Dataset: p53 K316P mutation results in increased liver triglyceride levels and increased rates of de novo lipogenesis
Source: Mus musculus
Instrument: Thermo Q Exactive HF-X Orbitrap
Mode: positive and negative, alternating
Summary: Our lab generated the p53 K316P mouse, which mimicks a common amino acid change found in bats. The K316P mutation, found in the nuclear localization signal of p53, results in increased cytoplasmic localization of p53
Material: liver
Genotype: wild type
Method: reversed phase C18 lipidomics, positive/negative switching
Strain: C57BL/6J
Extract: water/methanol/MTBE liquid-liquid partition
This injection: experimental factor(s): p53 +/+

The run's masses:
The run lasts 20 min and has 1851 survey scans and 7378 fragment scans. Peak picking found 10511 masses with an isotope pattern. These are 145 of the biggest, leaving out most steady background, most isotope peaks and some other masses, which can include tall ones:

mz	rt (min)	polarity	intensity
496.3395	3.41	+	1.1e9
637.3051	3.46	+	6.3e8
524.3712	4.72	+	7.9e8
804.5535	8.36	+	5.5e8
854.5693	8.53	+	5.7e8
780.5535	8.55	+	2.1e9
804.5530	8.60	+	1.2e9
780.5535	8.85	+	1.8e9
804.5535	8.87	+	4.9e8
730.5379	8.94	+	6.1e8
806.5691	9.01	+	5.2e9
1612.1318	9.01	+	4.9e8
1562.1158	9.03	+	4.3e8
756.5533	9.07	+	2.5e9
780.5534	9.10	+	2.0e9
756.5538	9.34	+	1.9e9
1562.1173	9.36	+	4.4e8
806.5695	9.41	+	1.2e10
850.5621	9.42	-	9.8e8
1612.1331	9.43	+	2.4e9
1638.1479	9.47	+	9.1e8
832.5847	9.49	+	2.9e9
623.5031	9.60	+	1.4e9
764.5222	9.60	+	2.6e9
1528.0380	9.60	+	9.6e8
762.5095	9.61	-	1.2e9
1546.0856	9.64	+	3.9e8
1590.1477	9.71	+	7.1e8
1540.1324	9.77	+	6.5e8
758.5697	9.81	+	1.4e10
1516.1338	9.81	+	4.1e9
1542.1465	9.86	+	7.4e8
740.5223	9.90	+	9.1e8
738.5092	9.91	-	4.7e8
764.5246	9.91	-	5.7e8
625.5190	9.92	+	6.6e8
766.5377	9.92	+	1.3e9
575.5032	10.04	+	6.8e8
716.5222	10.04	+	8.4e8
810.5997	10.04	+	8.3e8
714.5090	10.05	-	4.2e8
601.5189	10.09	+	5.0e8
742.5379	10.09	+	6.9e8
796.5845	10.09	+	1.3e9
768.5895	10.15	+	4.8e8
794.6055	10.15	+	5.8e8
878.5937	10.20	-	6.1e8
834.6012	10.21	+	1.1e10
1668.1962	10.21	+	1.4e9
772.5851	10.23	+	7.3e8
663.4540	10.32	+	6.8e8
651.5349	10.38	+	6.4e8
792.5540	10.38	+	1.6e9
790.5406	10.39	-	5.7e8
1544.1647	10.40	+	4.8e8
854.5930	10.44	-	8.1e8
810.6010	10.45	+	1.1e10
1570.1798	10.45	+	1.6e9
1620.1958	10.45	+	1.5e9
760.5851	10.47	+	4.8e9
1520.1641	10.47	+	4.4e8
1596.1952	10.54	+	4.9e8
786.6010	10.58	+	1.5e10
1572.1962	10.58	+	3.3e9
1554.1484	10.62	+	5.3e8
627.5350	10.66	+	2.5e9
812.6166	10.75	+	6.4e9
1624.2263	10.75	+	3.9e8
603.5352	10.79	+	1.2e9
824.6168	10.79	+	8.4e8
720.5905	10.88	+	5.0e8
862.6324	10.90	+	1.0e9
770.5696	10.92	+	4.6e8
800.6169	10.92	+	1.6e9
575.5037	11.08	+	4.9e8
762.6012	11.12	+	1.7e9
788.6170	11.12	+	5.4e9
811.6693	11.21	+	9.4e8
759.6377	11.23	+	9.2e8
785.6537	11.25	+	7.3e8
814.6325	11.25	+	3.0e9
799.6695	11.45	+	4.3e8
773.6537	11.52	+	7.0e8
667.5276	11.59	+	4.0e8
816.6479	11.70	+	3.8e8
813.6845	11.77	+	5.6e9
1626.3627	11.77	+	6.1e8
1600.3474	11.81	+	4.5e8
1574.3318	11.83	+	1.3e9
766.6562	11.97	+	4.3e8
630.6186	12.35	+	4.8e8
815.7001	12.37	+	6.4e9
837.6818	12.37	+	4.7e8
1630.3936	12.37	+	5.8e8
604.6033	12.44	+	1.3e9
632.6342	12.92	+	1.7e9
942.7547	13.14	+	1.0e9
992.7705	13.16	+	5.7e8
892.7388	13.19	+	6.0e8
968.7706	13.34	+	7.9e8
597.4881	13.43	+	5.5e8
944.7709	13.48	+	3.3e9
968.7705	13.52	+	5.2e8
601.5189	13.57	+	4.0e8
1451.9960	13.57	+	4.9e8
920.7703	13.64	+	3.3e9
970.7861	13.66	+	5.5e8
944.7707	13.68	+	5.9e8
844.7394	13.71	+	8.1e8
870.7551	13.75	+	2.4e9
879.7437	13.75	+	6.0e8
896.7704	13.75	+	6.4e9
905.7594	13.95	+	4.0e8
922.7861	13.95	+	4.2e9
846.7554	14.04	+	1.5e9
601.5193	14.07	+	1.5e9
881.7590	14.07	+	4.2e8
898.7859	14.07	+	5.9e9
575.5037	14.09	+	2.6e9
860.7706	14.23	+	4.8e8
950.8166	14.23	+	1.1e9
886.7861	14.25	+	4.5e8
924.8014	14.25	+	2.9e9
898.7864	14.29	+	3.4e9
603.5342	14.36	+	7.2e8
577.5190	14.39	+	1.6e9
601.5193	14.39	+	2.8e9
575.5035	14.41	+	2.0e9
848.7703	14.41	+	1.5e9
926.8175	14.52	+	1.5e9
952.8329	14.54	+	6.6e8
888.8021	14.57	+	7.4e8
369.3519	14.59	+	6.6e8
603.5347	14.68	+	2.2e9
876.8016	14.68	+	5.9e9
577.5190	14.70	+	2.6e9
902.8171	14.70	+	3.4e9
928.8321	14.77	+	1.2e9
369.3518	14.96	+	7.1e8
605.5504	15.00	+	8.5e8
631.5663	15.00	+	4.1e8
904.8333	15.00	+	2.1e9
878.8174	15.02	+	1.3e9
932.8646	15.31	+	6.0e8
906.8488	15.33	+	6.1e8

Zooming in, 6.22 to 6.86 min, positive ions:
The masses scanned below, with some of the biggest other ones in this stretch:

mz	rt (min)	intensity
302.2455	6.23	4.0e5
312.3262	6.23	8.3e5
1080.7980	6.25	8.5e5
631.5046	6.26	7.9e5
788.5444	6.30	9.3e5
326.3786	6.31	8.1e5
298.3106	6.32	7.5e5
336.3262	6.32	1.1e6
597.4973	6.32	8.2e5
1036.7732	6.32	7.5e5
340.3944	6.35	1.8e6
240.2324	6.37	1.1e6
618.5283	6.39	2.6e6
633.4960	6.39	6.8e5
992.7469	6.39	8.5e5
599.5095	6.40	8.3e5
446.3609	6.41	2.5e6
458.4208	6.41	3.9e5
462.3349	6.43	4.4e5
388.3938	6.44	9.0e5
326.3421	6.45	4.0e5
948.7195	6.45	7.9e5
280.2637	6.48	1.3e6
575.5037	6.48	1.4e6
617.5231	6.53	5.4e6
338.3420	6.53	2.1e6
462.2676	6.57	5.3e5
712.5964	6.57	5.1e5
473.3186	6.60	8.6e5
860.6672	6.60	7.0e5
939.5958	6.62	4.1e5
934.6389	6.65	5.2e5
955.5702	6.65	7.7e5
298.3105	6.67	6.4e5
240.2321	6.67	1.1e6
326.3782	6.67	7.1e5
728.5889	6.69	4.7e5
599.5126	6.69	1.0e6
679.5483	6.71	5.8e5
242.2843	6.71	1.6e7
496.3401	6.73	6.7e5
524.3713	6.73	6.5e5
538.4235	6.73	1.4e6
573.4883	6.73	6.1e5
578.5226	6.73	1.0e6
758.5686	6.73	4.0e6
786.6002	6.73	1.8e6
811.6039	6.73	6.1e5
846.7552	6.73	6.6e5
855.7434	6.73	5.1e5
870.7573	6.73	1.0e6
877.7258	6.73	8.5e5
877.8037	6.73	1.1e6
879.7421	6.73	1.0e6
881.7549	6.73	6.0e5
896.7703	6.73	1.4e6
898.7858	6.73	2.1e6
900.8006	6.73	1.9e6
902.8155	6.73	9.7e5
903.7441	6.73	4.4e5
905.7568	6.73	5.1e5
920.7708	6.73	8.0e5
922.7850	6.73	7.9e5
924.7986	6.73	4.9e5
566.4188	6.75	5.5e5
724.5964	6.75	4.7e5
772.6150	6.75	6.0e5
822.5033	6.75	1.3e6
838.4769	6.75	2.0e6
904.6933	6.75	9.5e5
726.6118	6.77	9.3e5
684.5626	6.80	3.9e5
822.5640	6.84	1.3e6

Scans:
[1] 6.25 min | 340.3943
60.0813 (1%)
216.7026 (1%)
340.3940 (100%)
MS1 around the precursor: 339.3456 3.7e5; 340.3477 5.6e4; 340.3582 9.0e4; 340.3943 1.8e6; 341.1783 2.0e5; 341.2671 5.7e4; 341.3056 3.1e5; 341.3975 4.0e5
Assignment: Best ion formula, uncertain: C23H50N+. This scan alone may not settle the call.

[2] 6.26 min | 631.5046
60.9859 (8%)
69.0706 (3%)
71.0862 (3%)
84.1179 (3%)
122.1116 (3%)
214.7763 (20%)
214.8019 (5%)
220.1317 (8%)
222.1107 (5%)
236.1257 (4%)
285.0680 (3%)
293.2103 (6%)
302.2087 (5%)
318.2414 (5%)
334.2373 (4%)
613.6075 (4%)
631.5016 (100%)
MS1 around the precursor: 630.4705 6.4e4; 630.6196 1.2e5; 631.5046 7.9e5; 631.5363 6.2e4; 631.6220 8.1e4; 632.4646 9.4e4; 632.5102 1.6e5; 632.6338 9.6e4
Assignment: Small ions: 71.0862 C5H11+, 69.0706 C5H9+.

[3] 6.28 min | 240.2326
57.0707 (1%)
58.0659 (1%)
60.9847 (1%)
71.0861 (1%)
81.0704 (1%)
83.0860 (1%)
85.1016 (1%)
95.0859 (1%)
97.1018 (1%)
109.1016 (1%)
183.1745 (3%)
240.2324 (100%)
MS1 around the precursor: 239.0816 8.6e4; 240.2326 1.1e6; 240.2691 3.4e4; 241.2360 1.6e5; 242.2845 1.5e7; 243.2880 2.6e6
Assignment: Composition C15H30NO+; not identified further.
Peaks:
m/z 240.2324 C15H30NO+ precursor
m/z 183.1745 C12H23O+ (loss of C3H7N)
m/z 109.1016 C8H13+
m/z 97.1018 C7H13+
m/z 95.0859 C7H11+
m/z 85.1016 C6H13+
m/z 83.0860 C6H11+
m/z 81.0704 C6H9+
m/z 71.0861 C5H11+
m/z 58.0659 C3H8N+
m/z 57.0707 C4H9+

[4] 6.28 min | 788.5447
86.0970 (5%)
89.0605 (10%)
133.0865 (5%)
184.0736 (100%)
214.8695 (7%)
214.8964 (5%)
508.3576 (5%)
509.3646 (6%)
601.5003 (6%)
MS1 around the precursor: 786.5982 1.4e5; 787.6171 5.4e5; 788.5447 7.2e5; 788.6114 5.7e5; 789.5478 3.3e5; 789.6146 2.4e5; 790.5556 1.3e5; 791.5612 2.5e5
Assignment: Ion C42H79NO10P+, likely [M+H]+ of C42H78NO10P; structure open.
Peaks:
m/z 508.3576 C29H51NO4P+
m/z 184.0736 C5H15NO4P+
m/z 86.0970 C5H12N+

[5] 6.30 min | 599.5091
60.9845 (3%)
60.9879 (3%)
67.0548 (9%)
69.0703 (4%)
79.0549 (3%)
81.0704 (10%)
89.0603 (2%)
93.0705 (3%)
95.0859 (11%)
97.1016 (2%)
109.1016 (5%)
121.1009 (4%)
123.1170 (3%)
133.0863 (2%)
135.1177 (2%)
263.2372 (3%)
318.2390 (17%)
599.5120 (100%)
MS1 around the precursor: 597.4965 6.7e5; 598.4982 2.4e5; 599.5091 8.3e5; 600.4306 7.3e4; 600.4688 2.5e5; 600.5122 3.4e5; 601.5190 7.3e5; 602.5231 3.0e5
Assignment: Small ions: 135.1177 C10H15+, 133.0863 C6H13O3+, 123.1170 C9H15+, 121.1009 C9H13+, 109.1016 C8H13+, 97.1016 C7H13+, 95.0859 C7H11+, 93.0705 C7H9+, 89.0603 C4H9O2+, 81.0704 C6H9+, 79.0549 C6H7+, 69.0703 C5H9+, 67.0548 C5H7+.

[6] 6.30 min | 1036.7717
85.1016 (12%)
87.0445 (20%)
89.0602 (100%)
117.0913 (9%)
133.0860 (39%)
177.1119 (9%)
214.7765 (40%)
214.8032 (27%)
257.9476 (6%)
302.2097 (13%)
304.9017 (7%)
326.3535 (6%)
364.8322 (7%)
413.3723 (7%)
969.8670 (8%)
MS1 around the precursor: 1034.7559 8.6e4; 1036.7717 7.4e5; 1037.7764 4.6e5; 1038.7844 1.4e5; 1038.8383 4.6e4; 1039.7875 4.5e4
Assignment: Ion C52H110NO18+, likely [M+NH4]+ of C52H106O18; structure open.
Peaks:
m/z 177.1119 C8H17O4+
m/z 133.0860 C6H13O3+
m/z 117.0913 C6H13O2+
m/z 89.0602 C4H9O2+
m/z 87.0445 C4H7O2+
m/z 85.1016 C6H13+
Structure candidates for C52H106O18 [M+NH4]+, most likely first:
48% CCCCCCCCCCCCCCCCCCOCCOCCOCCOCCOCCOCCOCCOCCOCCOCCOCCOCCOCCOCCOCCOCCOCCO
52% none of these

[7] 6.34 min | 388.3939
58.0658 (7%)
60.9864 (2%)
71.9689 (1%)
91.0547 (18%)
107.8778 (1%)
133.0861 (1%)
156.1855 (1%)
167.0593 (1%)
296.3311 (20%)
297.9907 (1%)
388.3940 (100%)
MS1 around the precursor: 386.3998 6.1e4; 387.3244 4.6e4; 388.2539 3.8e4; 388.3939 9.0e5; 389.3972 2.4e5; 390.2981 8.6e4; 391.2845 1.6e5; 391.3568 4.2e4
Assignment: N-Benzyldimethylstearyl ammonium, CCCCCCCCCCCCCCCCCC[N+](C)(C)Cc1ccccc1 or a close isomer (C27H50N, [M]+).
Peaks:
m/z 388.3940 C27H50N+ precursor
m/z 296.3311 C20H42N+ (loss of C7H8)
m/z 91.0547 C7H7+
m/z 58.0658 C3H8N+

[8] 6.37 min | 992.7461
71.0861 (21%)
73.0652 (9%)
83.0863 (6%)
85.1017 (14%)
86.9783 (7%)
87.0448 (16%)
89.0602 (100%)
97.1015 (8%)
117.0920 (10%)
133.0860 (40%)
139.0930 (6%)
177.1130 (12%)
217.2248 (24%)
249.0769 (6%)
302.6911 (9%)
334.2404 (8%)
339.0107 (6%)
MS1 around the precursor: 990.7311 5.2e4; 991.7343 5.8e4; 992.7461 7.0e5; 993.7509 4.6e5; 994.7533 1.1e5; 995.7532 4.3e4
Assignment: Ion C50H106NO17+, likely [M+NH4]+ of C50H102O17; structure open.
Peaks:
m/z 334.2404 C20H32NO3+
m/z 249.0769 C13H13O5+
m/z 177.1130 C8H17O4+
m/z 133.0860 C6H13O3+
m/z 117.0920 C6H13O2+
m/z 97.1015 C7H13+
m/z 89.0602 C4H9O2+
m/z 87.0448 C4H7O2+
m/z 85.1017 C6H13+
m/z 83.0863 C6H11+
m/z 73.0652 C4H9O+
m/z 71.0861 C5H11+
Structure candidates for C50H102O17 [M+NH4]+, most likely first:
52% CCCCCCCCCCCCCCCCCCOCCOCCOCCOCCOCCOCCOCCOCCOCCOCCOCCOCCOCCOCCOCCOCCO
4% CC(C)CCCCCCCCCCCCCCCOCCOCCOCCOCCOCCOCCOCCOCCOCCOCCOCCOCCOCCOCCOCCOCCO
44% none of these

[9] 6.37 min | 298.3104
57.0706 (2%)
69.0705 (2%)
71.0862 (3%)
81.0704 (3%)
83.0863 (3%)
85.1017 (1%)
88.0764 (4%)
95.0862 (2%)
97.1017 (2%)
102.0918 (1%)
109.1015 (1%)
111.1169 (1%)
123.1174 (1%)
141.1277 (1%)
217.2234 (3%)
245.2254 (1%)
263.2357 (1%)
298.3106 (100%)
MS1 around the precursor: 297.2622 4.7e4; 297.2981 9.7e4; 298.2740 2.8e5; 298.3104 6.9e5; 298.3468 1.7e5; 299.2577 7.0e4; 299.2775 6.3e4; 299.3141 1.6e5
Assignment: Composition C19H40NO+; not identified further.
Peaks:
m/z 298.3106 C19H40NO+ precursor
m/z 141.1277 C9H17O+
m/z 123.1174 C9H15+
m/z 111.1169 C8H15+
m/z 109.1015 C8H13+
m/z 97.1017 C7H13+
m/z 95.0862 C7H11+
m/z 85.1017 C6H13+
m/z 83.0863 C6H11+
m/z 81.0704 C6H9+
m/z 71.0862 C5H11+
m/z 69.0705 C5H9+
m/z 57.0706 C4H9+

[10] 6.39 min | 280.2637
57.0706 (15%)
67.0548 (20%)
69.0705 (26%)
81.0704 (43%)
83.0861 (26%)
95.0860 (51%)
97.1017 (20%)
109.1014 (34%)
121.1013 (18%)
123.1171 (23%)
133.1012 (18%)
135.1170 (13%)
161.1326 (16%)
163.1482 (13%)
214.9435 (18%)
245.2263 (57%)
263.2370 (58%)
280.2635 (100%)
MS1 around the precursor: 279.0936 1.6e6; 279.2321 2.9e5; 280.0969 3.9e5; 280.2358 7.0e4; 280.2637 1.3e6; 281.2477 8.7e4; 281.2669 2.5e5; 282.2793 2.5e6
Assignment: Composition C18H34NO+; not identified further. Likely class: Fatty Acyls.
Peaks:
m/z 280.2635 C18H34NO+ precursor
m/z 263.2370 C18H31O+ (loss of NH3)
m/z 245.2263 C18H29+ (loss of H2O + NH3)
m/z 163.1482 C12H19+
m/z 135.1170 C10H15+
m/z 133.1012 C10H13+
m/z 123.1171 C9H15+
m/z 121.1013 C9H13+
m/z 109.1014 C8H13+
m/z 97.1017 C7H13+
m/z 95.0860 C7H11+
m/z 83.0861 C6H11+
m/z 81.0704 C6H9+
m/z 69.0705 C5H9+
m/z 67.0548 C5H7+
m/z 57.0706 C4H9+

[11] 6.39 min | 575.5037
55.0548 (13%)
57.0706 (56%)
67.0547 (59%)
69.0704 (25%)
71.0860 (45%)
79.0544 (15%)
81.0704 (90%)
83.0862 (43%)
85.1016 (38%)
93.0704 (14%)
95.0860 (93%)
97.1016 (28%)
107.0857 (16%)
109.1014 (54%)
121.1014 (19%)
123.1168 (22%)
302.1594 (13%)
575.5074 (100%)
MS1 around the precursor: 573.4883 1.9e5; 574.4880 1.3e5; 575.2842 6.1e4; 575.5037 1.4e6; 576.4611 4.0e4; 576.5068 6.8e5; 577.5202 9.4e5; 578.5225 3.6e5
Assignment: Composition C37H67O4+; not identified further.
Peaks:
m/z 575.5074 C37H67O4+ precursor
m/z 123.1168 C9H15+
m/z 121.1014 C9H13+
m/z 109.1014 C8H13+
m/z 107.0857 C8H11+
m/z 97.1016 C7H13+
m/z 95.0860 C7H11+
m/z 93.0704 C7H9+
m/z 85.1016 C6H13+
m/z 83.0862 C6H11+
m/z 81.0704 C6H9+
m/z 79.0544 C6H7+
m/z 71.0860 C5H11+
m/z 69.0704 C5H9+
m/z 67.0547 C5H7+
m/z 57.0706 C4H9+
m/z 55.0548 C4H7+

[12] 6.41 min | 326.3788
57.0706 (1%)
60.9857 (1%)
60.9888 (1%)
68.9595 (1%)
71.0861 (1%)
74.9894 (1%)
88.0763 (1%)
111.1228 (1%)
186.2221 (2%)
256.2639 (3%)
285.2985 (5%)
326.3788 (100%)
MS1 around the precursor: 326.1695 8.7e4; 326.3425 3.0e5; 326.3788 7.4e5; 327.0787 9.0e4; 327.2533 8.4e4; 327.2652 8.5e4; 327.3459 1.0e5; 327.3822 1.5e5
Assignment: Best ion formula, uncertain: C22H48N+.

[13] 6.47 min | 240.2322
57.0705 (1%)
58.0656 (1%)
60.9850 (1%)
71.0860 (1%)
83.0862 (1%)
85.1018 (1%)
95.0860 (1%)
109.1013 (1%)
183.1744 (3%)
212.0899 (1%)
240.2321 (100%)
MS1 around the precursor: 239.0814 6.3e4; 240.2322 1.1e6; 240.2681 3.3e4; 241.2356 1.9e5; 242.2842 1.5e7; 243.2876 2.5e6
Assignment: Composition C15H30NO+; not identified further.
Peaks:
m/z 240.2321 C15H30NO+ precursor
m/z 183.1744 C12H23O+ (loss of C3H7N)
m/z 109.1013 C8H13+
m/z 95.0860 C7H11+
m/z 85.1018 C6H13+
m/z 83.0862 C6H11+
m/z 71.0860 C5H11+
m/z 58.0656 C3H8N+
m/z 57.0705 C4H9+

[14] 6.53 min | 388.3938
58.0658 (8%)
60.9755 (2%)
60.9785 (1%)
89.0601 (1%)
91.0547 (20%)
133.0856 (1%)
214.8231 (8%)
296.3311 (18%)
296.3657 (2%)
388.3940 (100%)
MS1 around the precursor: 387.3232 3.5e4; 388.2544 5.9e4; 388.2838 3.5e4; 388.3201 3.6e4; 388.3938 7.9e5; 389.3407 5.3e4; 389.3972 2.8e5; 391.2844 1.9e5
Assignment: N-Benzyldimethylstearyl ammonium, CCCCCCCCCCCCCCCCCC[N+](C)(C)Cc1ccccc1 or a close isomer (C27H50N, [M]+). Likely class: Benzene and substituted derivatives.
Peaks:
m/z 388.3940 C27H50N+ precursor
m/z 296.3311 C20H42N+ (loss of C7H8)
m/z 91.0547 C7H7+
m/z 58.0658 C3H8N+

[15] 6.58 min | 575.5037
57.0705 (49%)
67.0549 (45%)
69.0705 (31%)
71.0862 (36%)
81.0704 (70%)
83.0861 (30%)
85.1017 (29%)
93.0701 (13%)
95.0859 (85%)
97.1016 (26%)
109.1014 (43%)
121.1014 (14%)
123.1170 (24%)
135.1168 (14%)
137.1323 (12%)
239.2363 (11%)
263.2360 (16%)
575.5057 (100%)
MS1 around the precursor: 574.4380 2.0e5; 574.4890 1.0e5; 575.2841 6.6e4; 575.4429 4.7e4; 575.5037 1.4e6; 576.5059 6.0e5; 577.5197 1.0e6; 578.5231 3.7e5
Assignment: Ion C37H67O4+, likely [M+H-H2O]+ of C37H68O5; structure open.
Peaks:
m/z 575.5057 C37H67O4+ precursor
m/z 137.1323 C10H17+
m/z 135.1168 C10H15+
m/z 123.1170 C9H15+
m/z 121.1014 C9H13+
m/z 109.1014 C8H13+
m/z 97.1016 C7H13+
m/z 95.0859 C7H11+
m/z 93.0701 C7H9+
m/z 85.1017 C6H13+
m/z 83.0861 C6H11+
m/z 81.0704 C6H9+
m/z 71.0862 C5H11+
m/z 69.0705 C5H9+
m/z 67.0549 C5H7+
m/z 57.0705 C4H9+

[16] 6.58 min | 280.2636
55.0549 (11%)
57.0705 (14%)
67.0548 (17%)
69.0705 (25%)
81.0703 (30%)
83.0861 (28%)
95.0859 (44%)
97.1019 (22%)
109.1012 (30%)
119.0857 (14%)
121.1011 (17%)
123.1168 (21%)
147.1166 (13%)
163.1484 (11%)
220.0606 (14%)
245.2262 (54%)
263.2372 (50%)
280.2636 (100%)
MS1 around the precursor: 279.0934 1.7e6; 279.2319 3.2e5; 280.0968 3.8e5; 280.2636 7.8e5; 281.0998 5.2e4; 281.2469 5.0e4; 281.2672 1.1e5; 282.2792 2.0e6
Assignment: Composition C18H34NO+; not identified further.
Peaks:
m/z 280.2636 C18H34NO+ precursor
m/z 263.2372 C18H31O+ (loss of NH3)
m/z 245.2262 C18H29+ (loss of H2O + NH3)
m/z 163.1484 C12H19+
m/z 147.1166 C11H15+
m/z 123.1168 C9H15+
m/z 121.1011 C9H13+
m/z 119.0857 C9H11+
m/z 109.1012 C8H13+
m/z 97.1019 C7H13+
m/z 95.0859 C7H11+
m/z 83.0861 C6H11+
m/z 81.0703 C6H9+
m/z 69.0705 C5H9+
m/z 67.0548 C5H7+
m/z 57.0705 C4H9+
m/z 55.0549 C4H7+

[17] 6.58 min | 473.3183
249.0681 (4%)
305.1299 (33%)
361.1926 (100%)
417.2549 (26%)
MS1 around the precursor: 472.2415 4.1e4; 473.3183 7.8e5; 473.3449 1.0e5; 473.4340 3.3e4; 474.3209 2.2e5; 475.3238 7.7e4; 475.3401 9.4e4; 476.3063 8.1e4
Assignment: Best ion formula, uncertain: C29H46O3P+.
Peaks:
m/z 417.2549 C25H38O3P+ (loss of C4H8)
m/z 361.1926 C21H30O3P+
m/z 305.1299 C17H22O3P+
m/z 249.0681 C13H14O3P+

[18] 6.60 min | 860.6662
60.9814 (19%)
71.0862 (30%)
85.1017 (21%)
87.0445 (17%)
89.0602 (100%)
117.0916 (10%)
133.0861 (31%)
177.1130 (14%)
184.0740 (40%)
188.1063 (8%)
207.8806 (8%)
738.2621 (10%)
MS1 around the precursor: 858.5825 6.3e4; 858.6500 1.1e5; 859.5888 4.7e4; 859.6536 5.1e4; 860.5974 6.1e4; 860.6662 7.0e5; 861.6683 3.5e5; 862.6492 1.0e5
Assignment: Small ions: 117.0916 C6H13O2+, 89.0602 C4H9O2+, 87.0445 C4H7O2+, 85.1017 C6H13+, 71.0862 C5H11+. Often a marker: 89.0602 (polyethylene glycol unit); isomers are possible.

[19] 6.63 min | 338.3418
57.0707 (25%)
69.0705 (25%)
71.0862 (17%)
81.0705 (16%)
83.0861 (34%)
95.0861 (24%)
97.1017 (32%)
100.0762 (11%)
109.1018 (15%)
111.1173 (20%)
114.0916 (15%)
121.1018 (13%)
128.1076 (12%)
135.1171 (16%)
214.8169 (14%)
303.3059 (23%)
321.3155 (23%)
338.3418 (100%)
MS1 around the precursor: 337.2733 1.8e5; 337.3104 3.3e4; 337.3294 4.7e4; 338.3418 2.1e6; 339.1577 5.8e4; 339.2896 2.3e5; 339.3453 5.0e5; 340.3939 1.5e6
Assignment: FA 22:1 amide, C22H43NO, [M+H]+ (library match). The chain is known only by its carbons and double bonds.
Peaks:
m/z 338.3418 C22H44NO+ precursor
m/z 321.3155 C22H41O+ (loss of NH3)
m/z 303.3059 C22H39+ (loss of H2O + NH3)
m/z 135.1171 C10H15+
m/z 128.1076 C7H14NO+
m/z 121.1018 C9H13+
m/z 114.0916 C6H12NO+
m/z 111.1173 C8H15+
m/z 109.1018 C8H13+
m/z 100.0762 C5H10NO+
m/z 97.1017 C7H13+
m/z 95.0861 C7H11+
m/z 83.0861 C6H11+
m/z 81.0705 C6H9+
m/z 71.0862 C5H11+
m/z 69.0705 C5H9+
m/z 57.0707 C4H9+

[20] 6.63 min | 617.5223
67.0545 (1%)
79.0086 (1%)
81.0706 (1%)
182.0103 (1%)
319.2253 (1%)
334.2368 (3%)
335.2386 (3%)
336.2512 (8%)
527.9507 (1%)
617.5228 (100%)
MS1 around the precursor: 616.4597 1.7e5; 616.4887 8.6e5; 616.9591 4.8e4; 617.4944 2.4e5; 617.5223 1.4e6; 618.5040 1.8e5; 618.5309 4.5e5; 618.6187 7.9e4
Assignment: Small ions: 81.0706 C6H9+, 67.0545 C5H7+.

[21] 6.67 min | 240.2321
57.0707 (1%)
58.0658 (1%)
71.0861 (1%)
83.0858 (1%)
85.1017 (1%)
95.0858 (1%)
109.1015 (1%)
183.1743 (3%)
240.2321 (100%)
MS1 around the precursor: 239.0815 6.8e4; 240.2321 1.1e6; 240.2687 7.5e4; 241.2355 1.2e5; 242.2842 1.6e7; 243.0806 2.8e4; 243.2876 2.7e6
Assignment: Composition C15H30NO+; not identified further.
Peaks:
m/z 240.2321 C15H30NO+ precursor
m/z 183.1743 C12H23O+ (loss of C3H7N)
m/z 109.1015 C8H13+
m/z 95.0858 C7H11+
m/z 85.1017 C6H13+
m/z 83.0858 C6H11+
m/z 71.0861 C5H11+
m/z 58.0658 C3H8N+
m/z 57.0707 C4H9+

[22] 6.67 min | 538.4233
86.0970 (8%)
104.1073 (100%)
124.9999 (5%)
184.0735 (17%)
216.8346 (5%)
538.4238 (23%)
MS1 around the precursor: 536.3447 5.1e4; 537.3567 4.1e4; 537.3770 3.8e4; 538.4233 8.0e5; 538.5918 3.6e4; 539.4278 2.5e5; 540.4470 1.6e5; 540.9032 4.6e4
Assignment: Ion C28H61NO6P+, likely [M+H]+ of C28H60NO6P; structure open. Likely class: Glycerophospholipids.
Peaks:
m/z 538.4238 C28H61NO6P+ precursor
m/z 184.0735 C5H15NO4P+
m/z 124.9999 C2H6O4P+
m/z 104.1073 C5H14NO+
m/z 86.0970 C5H12N+

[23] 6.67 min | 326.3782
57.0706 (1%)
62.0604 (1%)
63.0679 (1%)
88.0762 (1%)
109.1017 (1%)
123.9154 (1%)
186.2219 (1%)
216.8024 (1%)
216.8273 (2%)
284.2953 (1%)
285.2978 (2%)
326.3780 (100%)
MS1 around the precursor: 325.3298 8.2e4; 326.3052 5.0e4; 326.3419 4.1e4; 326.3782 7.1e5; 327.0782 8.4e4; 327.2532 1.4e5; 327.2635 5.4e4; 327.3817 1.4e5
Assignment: Composition C22H48N+; not identified further.

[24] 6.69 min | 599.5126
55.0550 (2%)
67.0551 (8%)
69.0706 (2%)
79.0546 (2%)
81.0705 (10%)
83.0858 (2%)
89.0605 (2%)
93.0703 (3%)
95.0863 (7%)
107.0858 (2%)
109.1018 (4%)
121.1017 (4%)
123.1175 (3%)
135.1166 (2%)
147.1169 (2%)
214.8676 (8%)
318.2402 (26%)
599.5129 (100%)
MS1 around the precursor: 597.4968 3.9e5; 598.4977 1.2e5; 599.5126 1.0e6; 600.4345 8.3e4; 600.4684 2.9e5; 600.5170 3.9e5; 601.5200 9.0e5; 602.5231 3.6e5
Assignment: Small ions: 147.1169 C11H15+, 135.1166 C10H15+, 123.1175 C9H15+, 121.1017 C9H13+, 109.1018 C8H13+, 107.0858 C8H11+, 95.0863 C7H11+, 93.0703 C7H9+, 89.0605 C4H9O2+, 83.0858 C6H11+, 81.0705 C6H9+, 79.0546 C6H7+, 69.0706 C5H9+, 67.0551 C5H7+, 55.0550 C4H7+.

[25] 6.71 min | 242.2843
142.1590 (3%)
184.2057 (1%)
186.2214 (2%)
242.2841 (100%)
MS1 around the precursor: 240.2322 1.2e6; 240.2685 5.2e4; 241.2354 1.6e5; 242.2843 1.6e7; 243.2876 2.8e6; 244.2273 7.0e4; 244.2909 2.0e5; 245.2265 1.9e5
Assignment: [M]+ of C16H36N; probably Tetrabutylammonium, CCCC[N+](CCCC)(CCCC)CCCC or a near isomer.
Peaks:
m/z 242.2841 C16H36N+ precursor
m/z 186.2214 C12H28N+ (loss of C4H8)
m/z 184.2057 C12H26N+ (loss of C4H10)
m/z 142.1590 C9H20N+
Structure candidates for C16H36N [M]+, most likely first:
48% Tetrabutylammonium, CCCC[N+](CCCC)(CCCC)CCCC
52% none of these

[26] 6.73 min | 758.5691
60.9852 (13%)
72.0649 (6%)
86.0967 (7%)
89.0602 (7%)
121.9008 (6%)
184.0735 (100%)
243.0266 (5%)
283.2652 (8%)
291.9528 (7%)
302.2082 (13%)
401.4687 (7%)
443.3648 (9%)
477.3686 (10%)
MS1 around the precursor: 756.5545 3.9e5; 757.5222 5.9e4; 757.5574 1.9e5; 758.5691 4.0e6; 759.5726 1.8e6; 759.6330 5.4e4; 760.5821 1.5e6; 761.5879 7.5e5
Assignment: [M+H]+ of PC 34:2, C42H80NO8P (rule-based lipid annotation). Sum composition; the individual chains are not resolved.
Peaks:
m/z 443.3648 C26H52O3P+
m/z 283.2652 C18H35O2+
m/z 243.0266 C6H12O8P+
m/z 184.0735 C5H15NO4P+
m/z 86.0967 C5H12N+

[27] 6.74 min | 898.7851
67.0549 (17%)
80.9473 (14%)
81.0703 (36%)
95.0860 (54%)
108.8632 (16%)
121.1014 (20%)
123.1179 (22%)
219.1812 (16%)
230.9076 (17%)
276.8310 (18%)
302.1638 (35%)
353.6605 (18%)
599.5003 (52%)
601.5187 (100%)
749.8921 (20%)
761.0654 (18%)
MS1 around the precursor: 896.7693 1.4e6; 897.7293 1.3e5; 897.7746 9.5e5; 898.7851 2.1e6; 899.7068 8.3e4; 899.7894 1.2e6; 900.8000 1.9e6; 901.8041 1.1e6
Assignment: Best ion formula, uncertain: C57H104NO6+.
Peaks:
m/z 601.5187 C39H69O4+
m/z 123.1179 C9H15+
m/z 121.1014 C9H13+
m/z 95.0860 C7H11+
m/z 81.0703 C6H9+
m/z 67.0549 C5H7+

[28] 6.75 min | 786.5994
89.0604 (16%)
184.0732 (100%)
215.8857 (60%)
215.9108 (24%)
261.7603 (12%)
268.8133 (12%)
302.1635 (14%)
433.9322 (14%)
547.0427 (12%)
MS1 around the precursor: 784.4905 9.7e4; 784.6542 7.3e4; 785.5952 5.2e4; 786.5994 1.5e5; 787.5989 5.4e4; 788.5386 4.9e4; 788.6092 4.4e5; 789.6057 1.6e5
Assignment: [M+H]+ of PC 36:2, C44H84NO8P (rule-based lipid annotation). Sum composition; the individual chains are not resolved.
Peaks:
m/z 184.0732 C5H15NO4P+

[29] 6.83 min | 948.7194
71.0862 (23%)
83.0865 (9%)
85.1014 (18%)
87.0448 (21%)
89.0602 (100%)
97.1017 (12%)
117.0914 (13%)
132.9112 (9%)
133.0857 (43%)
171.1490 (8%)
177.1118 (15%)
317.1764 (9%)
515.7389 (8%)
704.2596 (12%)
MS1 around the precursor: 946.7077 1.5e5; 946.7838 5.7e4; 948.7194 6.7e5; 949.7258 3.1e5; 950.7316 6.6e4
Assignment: Ion C48H102NO16+, likely [M+NH4]+ of C48H98O16; structure open.
Peaks:
m/z 317.1764 C19H25O4+
m/z 133.0857 C6H13O3+
m/z 117.0914 C6H13O2+
m/z 97.1017 C7H13+
m/z 89.0602 C4H9O2+
m/z 87.0448 C4H7O2+
m/z 85.1014 C6H13+
m/z 83.0865 C6H11+
m/z 71.0862 C5H11+
Structure candidates for C48H98O16 [M+NH4]+, most likely first:
48% CCCCCCCCCCCCCCCCCCOCCOCCOCCOCCOCCOCCOCCOCCOCCOCCOCCOCCOCCOCCOCCO
52% none of these

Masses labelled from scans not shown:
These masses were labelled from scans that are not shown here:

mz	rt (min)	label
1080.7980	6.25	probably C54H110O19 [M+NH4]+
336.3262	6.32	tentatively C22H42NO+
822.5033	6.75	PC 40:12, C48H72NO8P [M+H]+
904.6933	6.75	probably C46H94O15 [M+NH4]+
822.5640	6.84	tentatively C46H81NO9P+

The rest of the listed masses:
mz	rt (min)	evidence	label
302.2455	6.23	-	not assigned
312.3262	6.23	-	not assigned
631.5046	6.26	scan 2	not assigned
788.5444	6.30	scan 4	probably C42H78NO10P [M+H]+
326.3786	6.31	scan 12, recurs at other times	tentatively C22H48N+ (perhaps background, or a peak's tail)
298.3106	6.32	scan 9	C19H40NO+
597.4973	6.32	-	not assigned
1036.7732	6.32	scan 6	probably C52H106O18 [M+NH4]+
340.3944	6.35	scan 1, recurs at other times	tentatively C23H50N+ (perhaps background, or a peak's tail)
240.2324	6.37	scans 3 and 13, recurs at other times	C15H30NO+ (perhaps background, or a peak's tail)
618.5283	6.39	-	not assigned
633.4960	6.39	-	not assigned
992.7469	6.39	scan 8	probably C50H102O17 [M+NH4]+
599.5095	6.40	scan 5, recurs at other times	not assigned (perhaps background, or a peak's tail)
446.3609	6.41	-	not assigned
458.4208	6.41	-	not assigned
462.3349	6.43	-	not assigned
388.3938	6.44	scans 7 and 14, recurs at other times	N-Benzyldimethylstearyl ammonium or an isomer, C27H50N [M]+, usually a lab contaminant (perhaps background, or a peak's tail)
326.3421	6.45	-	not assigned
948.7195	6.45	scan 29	probably C48H98O16 [M+NH4]+
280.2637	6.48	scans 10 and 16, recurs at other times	C18H34NO+ (perhaps background, or a peak's tail)
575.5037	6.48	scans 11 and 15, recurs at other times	probably C37H68O5 [M+H-H2O]+ (perhaps background, or a peak's tail)
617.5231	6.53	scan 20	not assigned
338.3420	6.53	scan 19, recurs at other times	putatively FA 22:1 amide, C22H43NO [M+H]+, usually a lab contaminant (perhaps background, or a peak's tail)
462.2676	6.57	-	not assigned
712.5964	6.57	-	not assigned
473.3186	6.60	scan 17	tentatively C29H46O3P+
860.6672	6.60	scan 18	not assigned
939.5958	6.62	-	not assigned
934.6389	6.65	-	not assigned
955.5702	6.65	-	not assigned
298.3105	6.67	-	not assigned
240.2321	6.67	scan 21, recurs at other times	C15H30NO+ (perhaps background, or a peak's tail)
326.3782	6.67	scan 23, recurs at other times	probably C22H48N+ (perhaps background, or a peak's tail)
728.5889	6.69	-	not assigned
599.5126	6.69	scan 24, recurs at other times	not assigned (perhaps background, or a peak's tail)
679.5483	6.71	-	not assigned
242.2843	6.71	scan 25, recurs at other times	likely Tetrabutylammonium or an isomer, C16H36N [M]+, usually a lab contaminant (perhaps background, or a peak's tail)
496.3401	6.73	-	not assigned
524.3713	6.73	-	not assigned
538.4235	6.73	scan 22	probably C28H60NO6P [M+H]+
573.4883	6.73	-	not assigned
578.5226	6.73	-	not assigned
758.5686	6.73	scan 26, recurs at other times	PC 34:2, C42H80NO8P [M+H]+ (perhaps background, or a peak's tail)
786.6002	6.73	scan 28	PC 36:2, C44H84NO8P [M+H]+
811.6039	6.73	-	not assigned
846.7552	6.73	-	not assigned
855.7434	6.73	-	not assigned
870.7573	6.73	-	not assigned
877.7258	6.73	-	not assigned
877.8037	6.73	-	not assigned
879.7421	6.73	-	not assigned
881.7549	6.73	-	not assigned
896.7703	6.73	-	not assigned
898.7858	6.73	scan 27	tentatively C57H104NO6+
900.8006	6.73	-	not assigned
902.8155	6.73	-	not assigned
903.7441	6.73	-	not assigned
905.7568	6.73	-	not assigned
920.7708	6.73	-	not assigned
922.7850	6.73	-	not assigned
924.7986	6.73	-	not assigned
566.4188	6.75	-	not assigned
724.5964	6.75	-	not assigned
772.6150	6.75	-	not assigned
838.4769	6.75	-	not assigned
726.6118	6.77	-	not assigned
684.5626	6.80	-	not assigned